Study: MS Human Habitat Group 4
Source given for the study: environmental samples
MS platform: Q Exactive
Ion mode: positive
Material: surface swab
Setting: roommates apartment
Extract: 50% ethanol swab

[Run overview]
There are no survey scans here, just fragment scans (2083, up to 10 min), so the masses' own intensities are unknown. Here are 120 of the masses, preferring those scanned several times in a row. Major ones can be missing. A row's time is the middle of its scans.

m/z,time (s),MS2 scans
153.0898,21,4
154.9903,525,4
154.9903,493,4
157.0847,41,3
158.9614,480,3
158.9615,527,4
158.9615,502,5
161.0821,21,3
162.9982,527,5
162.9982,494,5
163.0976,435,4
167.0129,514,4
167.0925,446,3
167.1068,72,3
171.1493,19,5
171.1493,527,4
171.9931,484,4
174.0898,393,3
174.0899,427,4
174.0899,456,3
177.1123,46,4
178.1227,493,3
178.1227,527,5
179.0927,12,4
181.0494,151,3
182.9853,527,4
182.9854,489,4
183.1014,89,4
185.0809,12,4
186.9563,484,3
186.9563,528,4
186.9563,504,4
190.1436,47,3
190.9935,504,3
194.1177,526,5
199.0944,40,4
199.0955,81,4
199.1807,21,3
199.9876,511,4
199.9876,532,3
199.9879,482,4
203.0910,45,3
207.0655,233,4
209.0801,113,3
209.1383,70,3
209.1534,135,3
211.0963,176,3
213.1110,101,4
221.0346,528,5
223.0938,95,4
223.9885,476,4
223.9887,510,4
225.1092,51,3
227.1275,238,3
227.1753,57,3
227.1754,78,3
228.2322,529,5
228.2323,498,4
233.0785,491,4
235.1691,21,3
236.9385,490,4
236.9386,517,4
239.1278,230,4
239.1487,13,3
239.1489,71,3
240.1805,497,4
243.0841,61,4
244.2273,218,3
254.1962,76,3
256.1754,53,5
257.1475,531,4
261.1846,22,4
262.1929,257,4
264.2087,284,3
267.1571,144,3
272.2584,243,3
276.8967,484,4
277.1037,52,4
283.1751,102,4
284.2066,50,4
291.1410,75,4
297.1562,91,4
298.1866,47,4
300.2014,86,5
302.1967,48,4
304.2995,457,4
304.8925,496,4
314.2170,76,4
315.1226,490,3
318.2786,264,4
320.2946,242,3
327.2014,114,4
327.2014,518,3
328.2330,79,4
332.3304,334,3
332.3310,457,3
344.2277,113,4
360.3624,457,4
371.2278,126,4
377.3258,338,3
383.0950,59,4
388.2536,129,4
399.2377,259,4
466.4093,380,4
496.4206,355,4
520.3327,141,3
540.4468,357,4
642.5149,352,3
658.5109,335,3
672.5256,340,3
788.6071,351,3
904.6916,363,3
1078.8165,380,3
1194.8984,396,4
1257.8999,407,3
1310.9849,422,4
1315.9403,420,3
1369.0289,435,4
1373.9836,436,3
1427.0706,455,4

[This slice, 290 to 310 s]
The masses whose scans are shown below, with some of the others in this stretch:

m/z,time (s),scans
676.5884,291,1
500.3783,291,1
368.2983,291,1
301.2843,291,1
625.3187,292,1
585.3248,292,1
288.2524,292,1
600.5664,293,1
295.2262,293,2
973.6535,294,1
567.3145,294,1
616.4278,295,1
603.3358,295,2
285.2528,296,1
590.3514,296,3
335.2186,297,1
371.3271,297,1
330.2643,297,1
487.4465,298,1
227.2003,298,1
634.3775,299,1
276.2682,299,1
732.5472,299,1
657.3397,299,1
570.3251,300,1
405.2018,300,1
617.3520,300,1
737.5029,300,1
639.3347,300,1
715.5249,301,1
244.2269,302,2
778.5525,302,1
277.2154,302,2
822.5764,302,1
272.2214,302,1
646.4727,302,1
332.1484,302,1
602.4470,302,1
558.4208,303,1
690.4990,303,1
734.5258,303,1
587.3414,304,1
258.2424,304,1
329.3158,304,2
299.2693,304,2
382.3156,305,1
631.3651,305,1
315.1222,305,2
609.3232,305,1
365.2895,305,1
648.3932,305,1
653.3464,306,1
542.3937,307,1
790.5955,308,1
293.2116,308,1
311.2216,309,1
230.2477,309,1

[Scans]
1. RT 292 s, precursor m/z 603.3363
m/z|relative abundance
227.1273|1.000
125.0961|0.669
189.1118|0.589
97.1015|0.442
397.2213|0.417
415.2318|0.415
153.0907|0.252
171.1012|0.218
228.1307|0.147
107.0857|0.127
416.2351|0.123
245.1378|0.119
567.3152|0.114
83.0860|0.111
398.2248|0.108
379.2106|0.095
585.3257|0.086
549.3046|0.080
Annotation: Ion formula probably C30H51O12+.
Peak formulas, by exact mass: 83.0860 C6H11+; 97.1015 C7H13+; 107.0857 C8H11+; 125.0961 C8H13O+; 153.0907 C9H13O2+; 171.1012 C9H15O3+; 189.1118 C9H17O4+; 227.1273 C12H19O4+; 245.1378 C12H21O5+; 379.2106 C21H31O6+; 397.2213 C21H33O7+; 415.2318 C21H35O8+; 549.3046 C30H45O9+; 567.3152 C30H47O10+; 585.3257 C30H49O11+

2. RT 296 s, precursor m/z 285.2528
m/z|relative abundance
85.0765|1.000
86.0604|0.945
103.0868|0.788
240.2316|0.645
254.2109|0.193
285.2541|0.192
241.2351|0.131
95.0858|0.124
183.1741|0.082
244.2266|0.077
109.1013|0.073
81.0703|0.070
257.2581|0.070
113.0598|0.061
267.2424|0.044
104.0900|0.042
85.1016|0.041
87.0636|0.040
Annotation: Ion C16H33N2O2+, likely [M+H]+ of C16H32N2O2; structure open. Confidence 0.87.
Peak formulas, by exact mass: 81.0703 C6H9+; 85.0765 C4H9N2+; 85.1016 C6H13+; 86.0604 C4H8NO+; 95.0858 C7H11+; 103.0868 C4H11N2O+; 109.1013 C8H13+; 113.0598 C6H9O2+; 183.1741 C12H23O+; 240.2316 C15H30NO+; 244.2266 C14H30NO2+; 254.2109 C15H28NO2+; 257.2581 C15H33N2O+; 267.2424 C16H31N2O+; 285.2541 C16H33N2O2+ precursor
Possible structures for C16H32N2O2 [M+H]+ (probability): N-(4-amino-4-oxobutyl)dodecanamide, CCCCCCCCCCCC(=O)NCCCC(N)=O 0.16; CCCCCCCCCCCC(=O)NCCCNC=O (in silico) 0.04; not listed 0.80

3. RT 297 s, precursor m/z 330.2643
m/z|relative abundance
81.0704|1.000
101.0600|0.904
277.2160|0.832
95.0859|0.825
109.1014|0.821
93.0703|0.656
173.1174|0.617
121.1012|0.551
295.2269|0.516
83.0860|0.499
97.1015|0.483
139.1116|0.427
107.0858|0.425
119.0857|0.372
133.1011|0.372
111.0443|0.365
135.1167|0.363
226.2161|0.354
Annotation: Ion formula C18H36NO4+; adduct and structure open. Confidence 1.00.
Peak formulas, by exact mass: 81.0704 C6H9+; 83.0860 C6H11+; 93.0703 C7H9+; 95.0859 C7H11+; 97.1015 C7H13+; 101.0600 C5H9O2+; 107.0858 C8H11+; 109.1014 C8H13+; 111.0443 C6H7O2+; 119.0857 C9H11+; 121.1012 C9H13+; 135.1167 C10H15+; 139.1116 C9H15O+; 173.1174 C9H17O3+; 226.2161 C14H28NO+; 277.2160 C18H29O2+; 295.2269 C18H31O3+

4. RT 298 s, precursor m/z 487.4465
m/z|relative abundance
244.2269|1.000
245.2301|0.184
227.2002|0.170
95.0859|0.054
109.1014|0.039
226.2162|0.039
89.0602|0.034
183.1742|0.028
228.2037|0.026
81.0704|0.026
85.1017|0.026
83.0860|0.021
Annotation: Ion formula C28H59N2O4+; adduct and structure open. Confidence 0.93.
Peak formulas, by exact mass: 95.0859 C7H11+; 227.2002 C14H27O2+; 244.2269 C14H30NO2+

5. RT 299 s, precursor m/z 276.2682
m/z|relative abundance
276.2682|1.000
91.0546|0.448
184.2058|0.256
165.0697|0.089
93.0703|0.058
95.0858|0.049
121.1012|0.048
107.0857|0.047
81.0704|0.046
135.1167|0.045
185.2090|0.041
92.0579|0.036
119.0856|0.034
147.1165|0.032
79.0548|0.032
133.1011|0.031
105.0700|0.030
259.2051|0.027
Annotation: Ion C19H34N+, likely [M]+ of C19H34N; structure open. Confidence 0.72. Class: Benzene and substituted derivatives.
Peak formulas, by exact mass: 79.0548 C6H7+; 81.0704 C6H9+; 91.0546 C7H7+; 93.0703 C7H9+; 95.0858 C7H11+; 105.0700 C8H9+; 107.0857 C8H11+; 119.0856 C9H11+; 121.1012 C9H13+; 135.1167 C10H15+; 147.1165 C11H15+; 184.2058 C12H26N+; 276.2682 C19H34N+ precursor
Possible structures for C19H34N [M]+ (probability): Benzyl-dimethyl-decylammonium, CCCCCCCCCC[N+](C)(C)Cc1ccccc1 0.29; not listed 0.71

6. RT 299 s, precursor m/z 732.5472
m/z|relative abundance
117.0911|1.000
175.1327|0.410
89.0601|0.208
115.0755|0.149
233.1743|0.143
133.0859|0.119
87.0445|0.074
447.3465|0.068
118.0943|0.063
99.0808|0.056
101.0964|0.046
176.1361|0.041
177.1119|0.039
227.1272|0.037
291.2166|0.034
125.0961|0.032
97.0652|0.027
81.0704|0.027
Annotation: Tentatively PPG (12), CC(O)COC(C)COC(C)COC(C)COC(C)COC(C)COC(C)COC(C)COC(C)COC(C)COC(C)COC(C)CO (C36H74O13, [M+NH4]+). Confidence 0.70.
Peak formulas, by exact mass: 87.0445 C4H7O2+; 89.0601 C4H9O2+; 99.0808 C6H11O+; 101.0964 C6H13O+; 115.0755 C6H11O2+; 117.0911 C6H13O2+; 175.1327 C9H19O3+; 233.1743 C12H25O4+
Possible structures for C36H74O13 [M+NH4]+ (probability): PPG (12), CC(O)COC(C)COC(C)COC(C)COC(C)COC(C)COC(C)COC(C)COC(C)COC(C)COC(C)COC(C)CO 0.70; OCCCOCCCOCCCOCCCOCCCOCCCOCCCOCCCOCCCOCCCOCCCOCCCO 0.05; not listed 0.25

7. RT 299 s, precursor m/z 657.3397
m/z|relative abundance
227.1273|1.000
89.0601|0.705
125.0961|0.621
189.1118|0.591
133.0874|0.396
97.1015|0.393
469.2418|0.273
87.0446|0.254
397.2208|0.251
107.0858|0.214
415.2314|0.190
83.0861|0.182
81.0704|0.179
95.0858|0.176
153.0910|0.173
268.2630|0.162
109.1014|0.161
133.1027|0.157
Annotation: Fragments with one fitting formula: 125.0961 C8H13O+, 109.1014 C8H13+, 107.0858 C8H11+, 97.1015 C7H13+, 95.0858 C7H11+, 89.0601 C4H9O2+, 87.0446 C4H7O2+, 83.0861 C6H11+, 81.0704 C6H9+. Often a marker: 89.0601 (polyethylene glycol unit); isomers are possible.

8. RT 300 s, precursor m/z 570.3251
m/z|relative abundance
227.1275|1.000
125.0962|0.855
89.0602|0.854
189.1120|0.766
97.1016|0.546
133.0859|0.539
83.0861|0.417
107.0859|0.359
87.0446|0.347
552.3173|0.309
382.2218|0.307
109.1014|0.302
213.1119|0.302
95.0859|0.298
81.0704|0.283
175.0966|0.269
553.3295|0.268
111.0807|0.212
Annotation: Neutral losses: H2O to 552.3173. Tentative formulas, best first: C29H48NO10+, score 0.80; C27H49NNaO10+, score 0.14. Under C29H48NO10+: fragments: 552.3173 C29H46NO9+, 382.2218 C20H32NO6+, 227.1275 C12H19O4+, 213.1119 C11H17O4+, 189.1120 C9H17O4+, 175.0966 C8H15O4+, 125.0962 C8H13O+, 111.0807 C7H11O+, 109.1014 C8H13+, 107.0859 C8H11+, 97.1016 C7H13+, 95.0859 C7H11+, 89.0602 C4H9O2+, 87.0446 C4H7O2+, 83.0861 C6H11+, 81.0704 C6H9+.

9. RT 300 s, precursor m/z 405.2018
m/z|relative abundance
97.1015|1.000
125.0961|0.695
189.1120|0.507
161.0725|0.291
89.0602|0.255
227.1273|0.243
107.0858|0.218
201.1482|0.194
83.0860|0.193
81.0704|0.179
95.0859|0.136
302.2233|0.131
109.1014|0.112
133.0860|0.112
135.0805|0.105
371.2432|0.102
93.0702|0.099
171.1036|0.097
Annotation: Fragments with one fitting formula: 135.0805 C9H11O+, 125.0961 C8H13O+, 109.1014 C8H13+, 107.0858 C8H11+, 97.1015 C7H13+, 95.0859 C7H11+, 93.0702 C7H9+, 89.0602 C4H9O2+, 83.0860 C6H11+, 81.0704 C6H9+. Often a marker: 89.0602 (polyethylene glycol unit); isomers are possible. Tentative formulas, best first: C21H29N2O6+, score 0.41.

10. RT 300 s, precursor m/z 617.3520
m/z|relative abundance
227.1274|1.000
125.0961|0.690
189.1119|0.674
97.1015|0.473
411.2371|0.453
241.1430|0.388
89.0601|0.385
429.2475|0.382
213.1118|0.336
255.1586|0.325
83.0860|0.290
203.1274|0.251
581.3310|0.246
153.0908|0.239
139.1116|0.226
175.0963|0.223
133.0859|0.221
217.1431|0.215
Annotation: Ion formula probably C31H53O12+.
Peak formulas, by exact mass: 83.0860 C6H11+; 89.0601 C4H9O2+; 97.1015 C7H13+; 125.0961 C8H13O+; 139.1116 C9H15O+; 153.0908 C9H13O2+; 175.0963 C8H15O4+; 189.1119 C9H17O4+; 203.1274 C10H19O4+; 213.1118 C11H17O4+; 217.1431 C11H21O4+; 227.1274 C12H19O4+; 241.1430 C13H21O4+; 255.1586 C14H23O4+; 411.2371 C22H35O7+; 429.2475 C22H37O8+; 581.3310 C31H49O10+

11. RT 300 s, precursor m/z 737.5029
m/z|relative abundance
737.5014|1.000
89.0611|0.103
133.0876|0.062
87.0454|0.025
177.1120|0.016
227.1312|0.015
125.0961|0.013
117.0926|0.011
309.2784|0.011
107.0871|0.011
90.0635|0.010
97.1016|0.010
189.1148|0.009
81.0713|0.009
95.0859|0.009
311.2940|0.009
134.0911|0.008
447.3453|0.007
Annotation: Elutes with scan 6, and the two masses fit one molecule, C36H74O13, as [M+NH4]+ there and [M+Na]+ here. The ion is then C36H74NaO13+.

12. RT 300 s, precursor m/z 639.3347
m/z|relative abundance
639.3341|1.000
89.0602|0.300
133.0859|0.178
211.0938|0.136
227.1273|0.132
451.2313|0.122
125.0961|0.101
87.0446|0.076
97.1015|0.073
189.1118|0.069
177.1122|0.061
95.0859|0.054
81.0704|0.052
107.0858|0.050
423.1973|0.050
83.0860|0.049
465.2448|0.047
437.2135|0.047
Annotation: Ion formula probably C31H52NaO12+. Confidence 0.62.
Peak formulas, by exact mass: 81.0704 C6H9+; 83.0860 C6H11+; 87.0446 C4H7O2+; 89.0602 C4H9O2+; 95.0859 C7H11+; 97.1015 C7H13+; 107.0858 C8H11+; 125.0961 C8H13O+; 177.1122 C8H17O4+; 189.1118 C9H17O4+; 211.0938 C9H16NaO4+; 227.1273 C12H19O4+; 423.1973 C20H32NaO8+; 437.2135 C21H34NaO8+; 465.2448 C23H38NaO8+; 639.3341 C31H52NaO12+ precursor

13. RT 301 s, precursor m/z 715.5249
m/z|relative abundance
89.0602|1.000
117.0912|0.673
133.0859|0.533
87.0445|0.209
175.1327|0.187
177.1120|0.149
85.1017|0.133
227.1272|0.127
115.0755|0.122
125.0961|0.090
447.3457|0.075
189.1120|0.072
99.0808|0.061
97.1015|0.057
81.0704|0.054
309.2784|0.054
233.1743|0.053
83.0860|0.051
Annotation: Fragments with one fitting formula: 125.0961 C8H13O+, 117.0912 C6H13O2+, 115.0755 C6H11O2+, 99.0808 C6H11O+, 97.1015 C7H13+, 89.0602 C4H9O2+, 87.0445 C4H7O2+, 85.1017 C6H13+, 83.0860 C6H11+, 81.0704 C6H9+. Often a marker: 89.0602 (polyethylene glycol unit); isomers are possible. Tentative formulas, best first: C40H76O8P+, score 0.48.

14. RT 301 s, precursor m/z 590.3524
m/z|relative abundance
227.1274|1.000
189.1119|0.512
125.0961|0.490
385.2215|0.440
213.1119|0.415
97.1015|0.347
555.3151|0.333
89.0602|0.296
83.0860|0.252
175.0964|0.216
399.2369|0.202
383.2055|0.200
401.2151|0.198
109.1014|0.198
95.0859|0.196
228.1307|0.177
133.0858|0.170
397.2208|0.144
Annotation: Ion formula probably C29H52NO11+. A better scan would help confirm this. Confidence 0.62.
Peak formulas, by exact mass: 83.0860 C6H11+; 89.0602 C4H9O2+; 95.0859 C7H11+; 97.1015 C7H13+; 109.1014 C8H13+; 125.0961 C8H13O+; 175.0964 C8H15O4+; 189.1119 C9H17O4+; 213.1119 C11H17O4+; 227.1274 C12H19O4+; 383.2055 C20H31O7+; 385.2215 C20H33O7+; 397.2208 C21H33O7+; 399.2369 C21H35O7+; 401.2151 C20H33O8+; 555.3151 C29H47O10+

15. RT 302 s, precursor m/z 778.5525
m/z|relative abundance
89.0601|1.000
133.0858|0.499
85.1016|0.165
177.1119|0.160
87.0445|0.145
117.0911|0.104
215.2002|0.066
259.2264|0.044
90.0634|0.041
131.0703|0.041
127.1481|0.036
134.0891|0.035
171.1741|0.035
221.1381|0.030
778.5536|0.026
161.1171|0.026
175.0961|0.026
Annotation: Tentatively CCCCCCCCCOCCOCCOCCOCCOCCOCCOCCOCCOCCOCCOCCOCCOCCOCCO or a related isomer (C37H76O15, [M+NH4]+). Confidence 0.51.
Peak formulas, by exact mass: 85.1016 C6H13+; 87.0445 C4H7O2+; 89.0601 C4H9O2+; 117.0911 C6H13O2+; 131.0703 C6H11O3+; 177.1119 C8H17O4+; 215.2002 C13H27O2+; 259.2264 C15H31O3+; 778.5536 C37H80NO15+ precursor
Possible structures for C37H76O15 [M+NH4]+ (probability): CCCCCCCCCOCCOCCOCCOCCOCCOCCOCCOCCOCCOCCOCCOCCOCCOCCO 0.38; not listed 0.62

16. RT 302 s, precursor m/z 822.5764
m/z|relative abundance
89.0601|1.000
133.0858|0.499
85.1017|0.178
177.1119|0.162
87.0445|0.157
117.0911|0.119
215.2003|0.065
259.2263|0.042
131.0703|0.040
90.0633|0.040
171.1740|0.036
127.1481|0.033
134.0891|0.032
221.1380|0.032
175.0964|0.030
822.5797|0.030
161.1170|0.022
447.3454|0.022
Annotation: Tentatively CCCCCCCCCOCCOCCOCCOCCOCCOCCOCCOCCOCCOCCOCCOCCOCCOCCOCCO or a related isomer (C39H80O16, [M+NH4]+). Confidence 0.50.
Peak formulas, by exact mass: 85.1017 C6H13+; 87.0445 C4H7O2+; 89.0601 C4H9O2+; 117.0911 C6H13O2+; 131.0703 C6H11O3+; 177.1119 C8H17O4+; 215.2003 C13H27O2+; 259.2263 C15H31O3+; 822.5797 C39H84NO16+ precursor
Possible structures for C39H80O16 [M+NH4]+ (probability): CCCCCCCCCOCCOCCOCCOCCOCCOCCOCCOCCOCCOCCOCCOCCOCCOCCOCCO 0.34; CCCCCCC(C)COCCOCCOCCOCCOCCOCCOCCOCCOCCOCCOCCOCCOCCOCCOCCO (in silico) 0.03; not listed 0.63

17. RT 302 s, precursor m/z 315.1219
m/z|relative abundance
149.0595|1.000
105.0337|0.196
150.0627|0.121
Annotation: [M+H]+ of C18H18O5; probably Diethylene glycol dibenzoate, O=C(OCCOCCOC(=O)c1ccccc1)c1ccccc1 or a near isomer. Confidence 0.89.
Peak formulas, by exact mass: 105.0337 C7H5O+; 149.0595 C9H9O2+
Possible structures for C18H18O5 [M+H]+ (probability): Diethylene glycol dibenzoate, O=C(OCCOCCOC(=O)c1ccccc1)c1ccccc1 0.42; not listed 0.58

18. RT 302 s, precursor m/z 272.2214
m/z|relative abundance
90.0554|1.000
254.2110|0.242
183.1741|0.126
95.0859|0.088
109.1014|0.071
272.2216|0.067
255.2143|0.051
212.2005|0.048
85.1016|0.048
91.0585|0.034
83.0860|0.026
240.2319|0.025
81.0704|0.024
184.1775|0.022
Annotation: [M+H]+ of C15H29NO3; probably 2-(dodecanoylamino)propanoic acid, CCCCCCCCCCCC(=O)NC(C)C(=O)O or a near isomer. Confidence 0.81.
Peak formulas, by exact mass: 85.1016 C6H13+; 90.0554 C3H8NO2+; 95.0859 C7H11+; 109.1014 C8H13+; 183.1741 C12H23O+; 212.2005 C13H26NO+; 254.2110 C15H28NO2+; 272.2216 C15H30NO3+ precursor
Possible structures for C15H29NO3 [M+H]+ (probability): 2-(dodecanoylamino)propanoic acid, CCCCCCCCCCCC(=O)NC(C)C(=O)O 0.40; N-Dodecanoyl-N-methylglycine, CCCCCCCCCCCC(=O)N(C)CC(=O)O 0.17; not listed 0.43

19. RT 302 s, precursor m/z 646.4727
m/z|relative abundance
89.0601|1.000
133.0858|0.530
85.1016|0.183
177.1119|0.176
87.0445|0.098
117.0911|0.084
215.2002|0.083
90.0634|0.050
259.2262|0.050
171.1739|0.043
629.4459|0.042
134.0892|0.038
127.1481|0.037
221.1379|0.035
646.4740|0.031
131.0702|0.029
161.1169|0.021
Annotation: Level 3: related to the [M+NH4]+ ion of Polidocanol, CCCCCCCCCCCCOCCOCCOCCOCCOCCOCCOCCOCCOCCO, with +CH2O2 (+46.0055 Da). 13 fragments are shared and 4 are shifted. Ion C31H68NO12+, neutral C31H64O12. The link is tentative.
Peak formulas, by exact mass: 85.1016 C6H13+; 87.0445 C4H7O2+; 89.0601 C4H9O2+; 117.0911 C6H13O2+; 127.1481 C9H19+; 131.0702 C6H11O3+; 161.1169 C8H17O3+; 177.1119 C8H17O4+; 215.2002 C13H27O2+; 221.1379 C10H21O5+; 259.2262 C15H31O3+; 629.4459 C31H65O12+; 646.4740 C31H68NO12+ precursor

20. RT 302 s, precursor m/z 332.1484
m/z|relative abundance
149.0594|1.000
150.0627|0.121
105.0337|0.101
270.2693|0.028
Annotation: Appears at about the same time as scan 17, and the two masses fit one molecule, C18H18O5, as [M+H]+ there and [M+NH4]+ here. Best structure, with high confidence: Diethylene glycol dibenzoate, O=C(OCCOCCOC(=O)c1ccccc1)c1ccccc1 (C18H18O5, [M+NH4]+). Confidence 0.97. Class: Benzene and substituted derivatives.
Peak formulas, by exact mass: 105.0337 C7H5O+ benzoyl; 149.0594 C9H9O2+ (*CCOC(=O)c1ccccc1)
Possible structures for C18H18O5 [M+NH4]+ (probability): Diethylene glycol dibenzoate, O=C(OCCOCCOC(=O)c1ccccc1)c1ccccc1 0.97; not listed 0.03

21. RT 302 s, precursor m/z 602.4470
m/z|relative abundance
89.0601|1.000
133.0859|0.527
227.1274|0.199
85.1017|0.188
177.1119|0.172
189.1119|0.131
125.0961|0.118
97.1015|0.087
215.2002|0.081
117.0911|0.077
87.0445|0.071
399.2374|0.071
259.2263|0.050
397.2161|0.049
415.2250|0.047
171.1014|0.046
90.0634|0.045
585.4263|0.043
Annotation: Ion C29H64NO11+, likely [M+NH4]+ of C29H60O11; structure open. Confidence 0.99.
Peak formulas, by exact mass: 85.1017 C6H13+; 87.0445 C4H7O2+; 89.0601 C4H9O2+; 97.1015 C7H13+; 117.0911 C6H13O2+; 125.0961 C8H13O+; 171.1014 C9H15O3+; 177.1119 C8H17O4+; 189.1119 C9H17O4+; 215.2002 C13H27O2+; 227.1274 C12H19O4+; 259.2263 C15H31O3+
Possible structures for C29H60O11 [M+NH4]+ (probability): CCCCCCCCCOCCOCCOCCOCCOCCOCCOCCOCCOCCOCCO 0.49; not listed 0.51

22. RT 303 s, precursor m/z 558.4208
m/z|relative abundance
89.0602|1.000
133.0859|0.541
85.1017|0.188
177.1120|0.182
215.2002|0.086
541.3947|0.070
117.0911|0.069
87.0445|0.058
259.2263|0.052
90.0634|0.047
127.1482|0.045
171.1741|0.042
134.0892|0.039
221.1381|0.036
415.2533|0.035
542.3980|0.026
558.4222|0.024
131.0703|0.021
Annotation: Tentatively CCCCCCCCCOCCOCCOCCOCCOCCOCCOCCOCCOCCO (C27H56O10, [M+NH4]+). Confidence 0.70. Class: Organooxygen compounds.
Peak formulas, by exact mass: 85.1017 C6H13+; 87.0445 C4H7O2+; 89.0602 C4H9O2+; 117.0911 C6H13O2+; 127.1482 C9H19+; 171.1741 C11H23O+; 177.1120 C8H17O4+; 215.2002 C13H27O2+; 259.2263 C15H31O3+; 541.3947 C27H57O10+; 558.4222 C27H60NO10+ precursor
Possible structures for C27H56O10 [M+NH4]+ (probability): CCCCCCCCCOCCOCCOCCOCCOCCOCCOCCOCCOCCO 0.70; not listed 0.30

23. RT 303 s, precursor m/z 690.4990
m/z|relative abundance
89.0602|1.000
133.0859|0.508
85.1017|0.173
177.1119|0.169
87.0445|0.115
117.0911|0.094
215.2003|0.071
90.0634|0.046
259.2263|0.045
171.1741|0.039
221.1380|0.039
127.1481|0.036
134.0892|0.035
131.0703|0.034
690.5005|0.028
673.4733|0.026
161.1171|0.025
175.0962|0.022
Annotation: Tentatively CCCCCCCCCOCCOCCOCCOCCOCCOCCOCCOCCOCCOCCOCCOCCO (C33H68O13, [M+NH4]+). Confidence 0.52.
Peak formulas, by exact mass: 85.1017 C6H13+; 87.0445 C4H7O2+; 89.0602 C4H9O2+; 117.0911 C6H13O2+; 177.1119 C8H17O4+; 215.2003 C13H27O2+; 259.2263 C15H31O3+; 690.5005 C33H72NO13+ precursor
Possible structures for C33H68O13 [M+NH4]+ (probability): CCCCCCCCCOCCOCCOCCOCCOCCOCCOCCOCCOCCOCCOCCOCCO 0.52; not listed 0.48

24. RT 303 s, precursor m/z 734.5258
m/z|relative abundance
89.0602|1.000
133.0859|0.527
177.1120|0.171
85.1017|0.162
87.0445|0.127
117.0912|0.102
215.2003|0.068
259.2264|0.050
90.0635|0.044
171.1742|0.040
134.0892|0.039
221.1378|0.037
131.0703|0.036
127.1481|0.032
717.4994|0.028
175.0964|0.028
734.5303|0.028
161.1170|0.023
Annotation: Ion C35H76NO14+, likely [M+NH4]+ of C35H72O14; structure open. Confidence 0.93.
Peak formulas, by exact mass: 85.1017 C6H13+; 87.0445 C4H7O2+; 89.0602 C4H9O2+; 117.0912 C6H13O2+; 177.1120 C8H17O4+; 215.2003 C13H27O2+; 259.2264 C15H31O3+; 734.5303 C35H76NO14+ precursor
Possible structures for C35H72O14 [M+NH4]+ (probability): CCCCCCCCCOCCOCCOCCOCCOCCOCCOCCOCCOCCOCCOCCOCCOCCO 0.48; not listed 0.52

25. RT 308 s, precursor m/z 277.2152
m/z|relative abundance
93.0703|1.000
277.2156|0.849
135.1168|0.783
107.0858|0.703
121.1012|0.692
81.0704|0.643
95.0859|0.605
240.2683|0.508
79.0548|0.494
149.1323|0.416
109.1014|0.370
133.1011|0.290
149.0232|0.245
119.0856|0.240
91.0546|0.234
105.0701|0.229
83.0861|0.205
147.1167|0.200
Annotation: Ion formula C18H29O2+; adduct and structure open. Confidence 1.00.
Peak formulas, by exact mass: 79.0548 C6H7+; 81.0704 C6H9+; 83.0861 C6H11+; 91.0546 C7H7+; 93.0703 C7H9+; 95.0859 C7H11+; 105.0701 C8H9+; 107.0858 C8H11+; 109.1014 C8H13+; 119.0856 C9H11+; 121.1012 C9H13+; 135.1168 C10H15+; 147.1167 C11H15+; 149.1323 C11H17+; 277.2156 C18H29O2+ precursor

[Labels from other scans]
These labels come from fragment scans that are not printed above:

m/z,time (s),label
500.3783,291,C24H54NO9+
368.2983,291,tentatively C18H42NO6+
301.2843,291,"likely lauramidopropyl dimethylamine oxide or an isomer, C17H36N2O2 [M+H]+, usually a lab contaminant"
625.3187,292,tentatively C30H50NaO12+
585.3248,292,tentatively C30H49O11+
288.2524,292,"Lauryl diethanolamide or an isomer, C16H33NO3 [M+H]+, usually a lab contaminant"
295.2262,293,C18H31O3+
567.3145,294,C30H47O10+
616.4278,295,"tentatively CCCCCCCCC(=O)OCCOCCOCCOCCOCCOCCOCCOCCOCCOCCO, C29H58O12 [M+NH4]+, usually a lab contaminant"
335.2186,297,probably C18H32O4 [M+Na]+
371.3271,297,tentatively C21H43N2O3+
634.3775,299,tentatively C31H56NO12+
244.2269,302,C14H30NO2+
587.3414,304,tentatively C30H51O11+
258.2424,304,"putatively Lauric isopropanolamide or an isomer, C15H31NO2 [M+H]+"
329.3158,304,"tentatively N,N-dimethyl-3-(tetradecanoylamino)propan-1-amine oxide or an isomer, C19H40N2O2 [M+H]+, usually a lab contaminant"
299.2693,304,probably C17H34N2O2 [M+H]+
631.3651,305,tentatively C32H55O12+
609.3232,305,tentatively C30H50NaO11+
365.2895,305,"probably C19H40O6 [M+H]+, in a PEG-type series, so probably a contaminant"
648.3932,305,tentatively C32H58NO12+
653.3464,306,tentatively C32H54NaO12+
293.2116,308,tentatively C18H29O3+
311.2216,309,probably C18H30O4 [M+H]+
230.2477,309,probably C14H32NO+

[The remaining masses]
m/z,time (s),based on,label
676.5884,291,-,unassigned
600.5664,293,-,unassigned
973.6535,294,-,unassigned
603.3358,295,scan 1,tentatively C30H51O12+
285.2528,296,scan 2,probably C16H32N2O2 [M+H]+
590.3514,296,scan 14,tentatively C29H52NO11+
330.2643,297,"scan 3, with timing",probably [M+NH4]+ of the molecule that gives 335.2186 (C18H32O4)
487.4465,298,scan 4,C28H59N2O4+
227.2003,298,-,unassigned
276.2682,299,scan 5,probably C19H34N [M]+
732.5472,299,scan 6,"tentatively PPG (12), C36H74O13 [M+NH4]+, usually a lab contaminant"
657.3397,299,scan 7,unassigned
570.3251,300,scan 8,unassigned
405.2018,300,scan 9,unassigned
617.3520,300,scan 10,tentatively C31H53O12+
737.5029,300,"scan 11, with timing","probably [M+Na]+ of the molecule that gives 732.5472 (tentatively PPG (12)), usually a lab contaminant"
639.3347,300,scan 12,tentatively C31H52NaO12+
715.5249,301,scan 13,unassigned
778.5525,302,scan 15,"tentatively CCCCCCCCCOCCOCCOCCOCCOCCOCCOCCOCCOCCOCCOCCOCCOCCOCCO or an isomer, C37H76O15 [M+NH4]+, usually a lab contaminant"
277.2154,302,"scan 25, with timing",probably [M+H-2H2O]+ of the molecule that gives 335.2186 (C18H32O4)
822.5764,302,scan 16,"tentatively CCCCCCCCCOCCOCCOCCOCCOCCOCCOCCOCCOCCOCCOCCOCCOCCOCCOCCO or an isomer, C39H80O16 [M+NH4]+, usually a lab contaminant"
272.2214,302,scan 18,"likely 2-(dodecanoylamino)propanoic acid or an isomer, C15H29NO3 [M+H]+"
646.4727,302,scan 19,"probably C31H64O12 [M+NH4]+, in a PEG-type series, so probably a contaminant"
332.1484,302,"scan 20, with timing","probably [M+NH4]+ of the molecule that gives 315.1222 (likely Diethylene glycol dibenzoate or an isomer), usually a lab contaminant"
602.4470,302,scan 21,"probably C29H60O11 [M+NH4]+, in a PEG-type series, so probably a contaminant"
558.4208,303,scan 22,"tentatively CCCCCCCCCOCCOCCOCCOCCOCCOCCOCCOCCOCCO, C27H56O10 [M+NH4]+, usually a lab contaminant"
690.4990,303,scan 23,"tentatively CCCCCCCCCOCCOCCOCCOCCOCCOCCOCCOCCOCCOCCOCCOCCO, C33H68O13 [M+NH4]+, usually a lab contaminant"
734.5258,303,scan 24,"probably C35H72O14 [M+NH4]+, in a PEG-type series, so probably a contaminant"
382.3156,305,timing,"probably [M+NH4]+ of the molecule that gives 365.2895 (C19H40O6), in a PEG-type series, so probably a contaminant"
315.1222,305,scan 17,"likely Diethylene glycol dibenzoate or an isomer, C18H18O5 [M+H]+, usually a lab contaminant"
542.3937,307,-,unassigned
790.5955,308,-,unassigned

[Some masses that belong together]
- At 297 s, 3 masses probably come from one molecule, C18H32O4: 335.2186 [M+Na]+, 330.2643 [M+NH4]+ and 277.2154 [M+H-2H2O]+.
- At 299 s, 2 masses probably come from one molecule, tentatively PPG (12) (C36H74O13), usually a lab contaminant: 732.5472 [M+NH4]+ and 737.5029 [M+Na]+.
- At 305 s, 2 masses probably come from one molecule, likely Diethylene glycol dibenzoate or an isomer (C18H18O5), usually a lab contaminant: 315.1222 [M+H]+ and 332.1484 [M+NH4]+.
- At 305 s, 2 masses probably come from one molecule, C19H40O6, in a PEG-type series, so probably a contaminant: 365.2895 [M+H]+ and 382.3156 [M+NH4]+.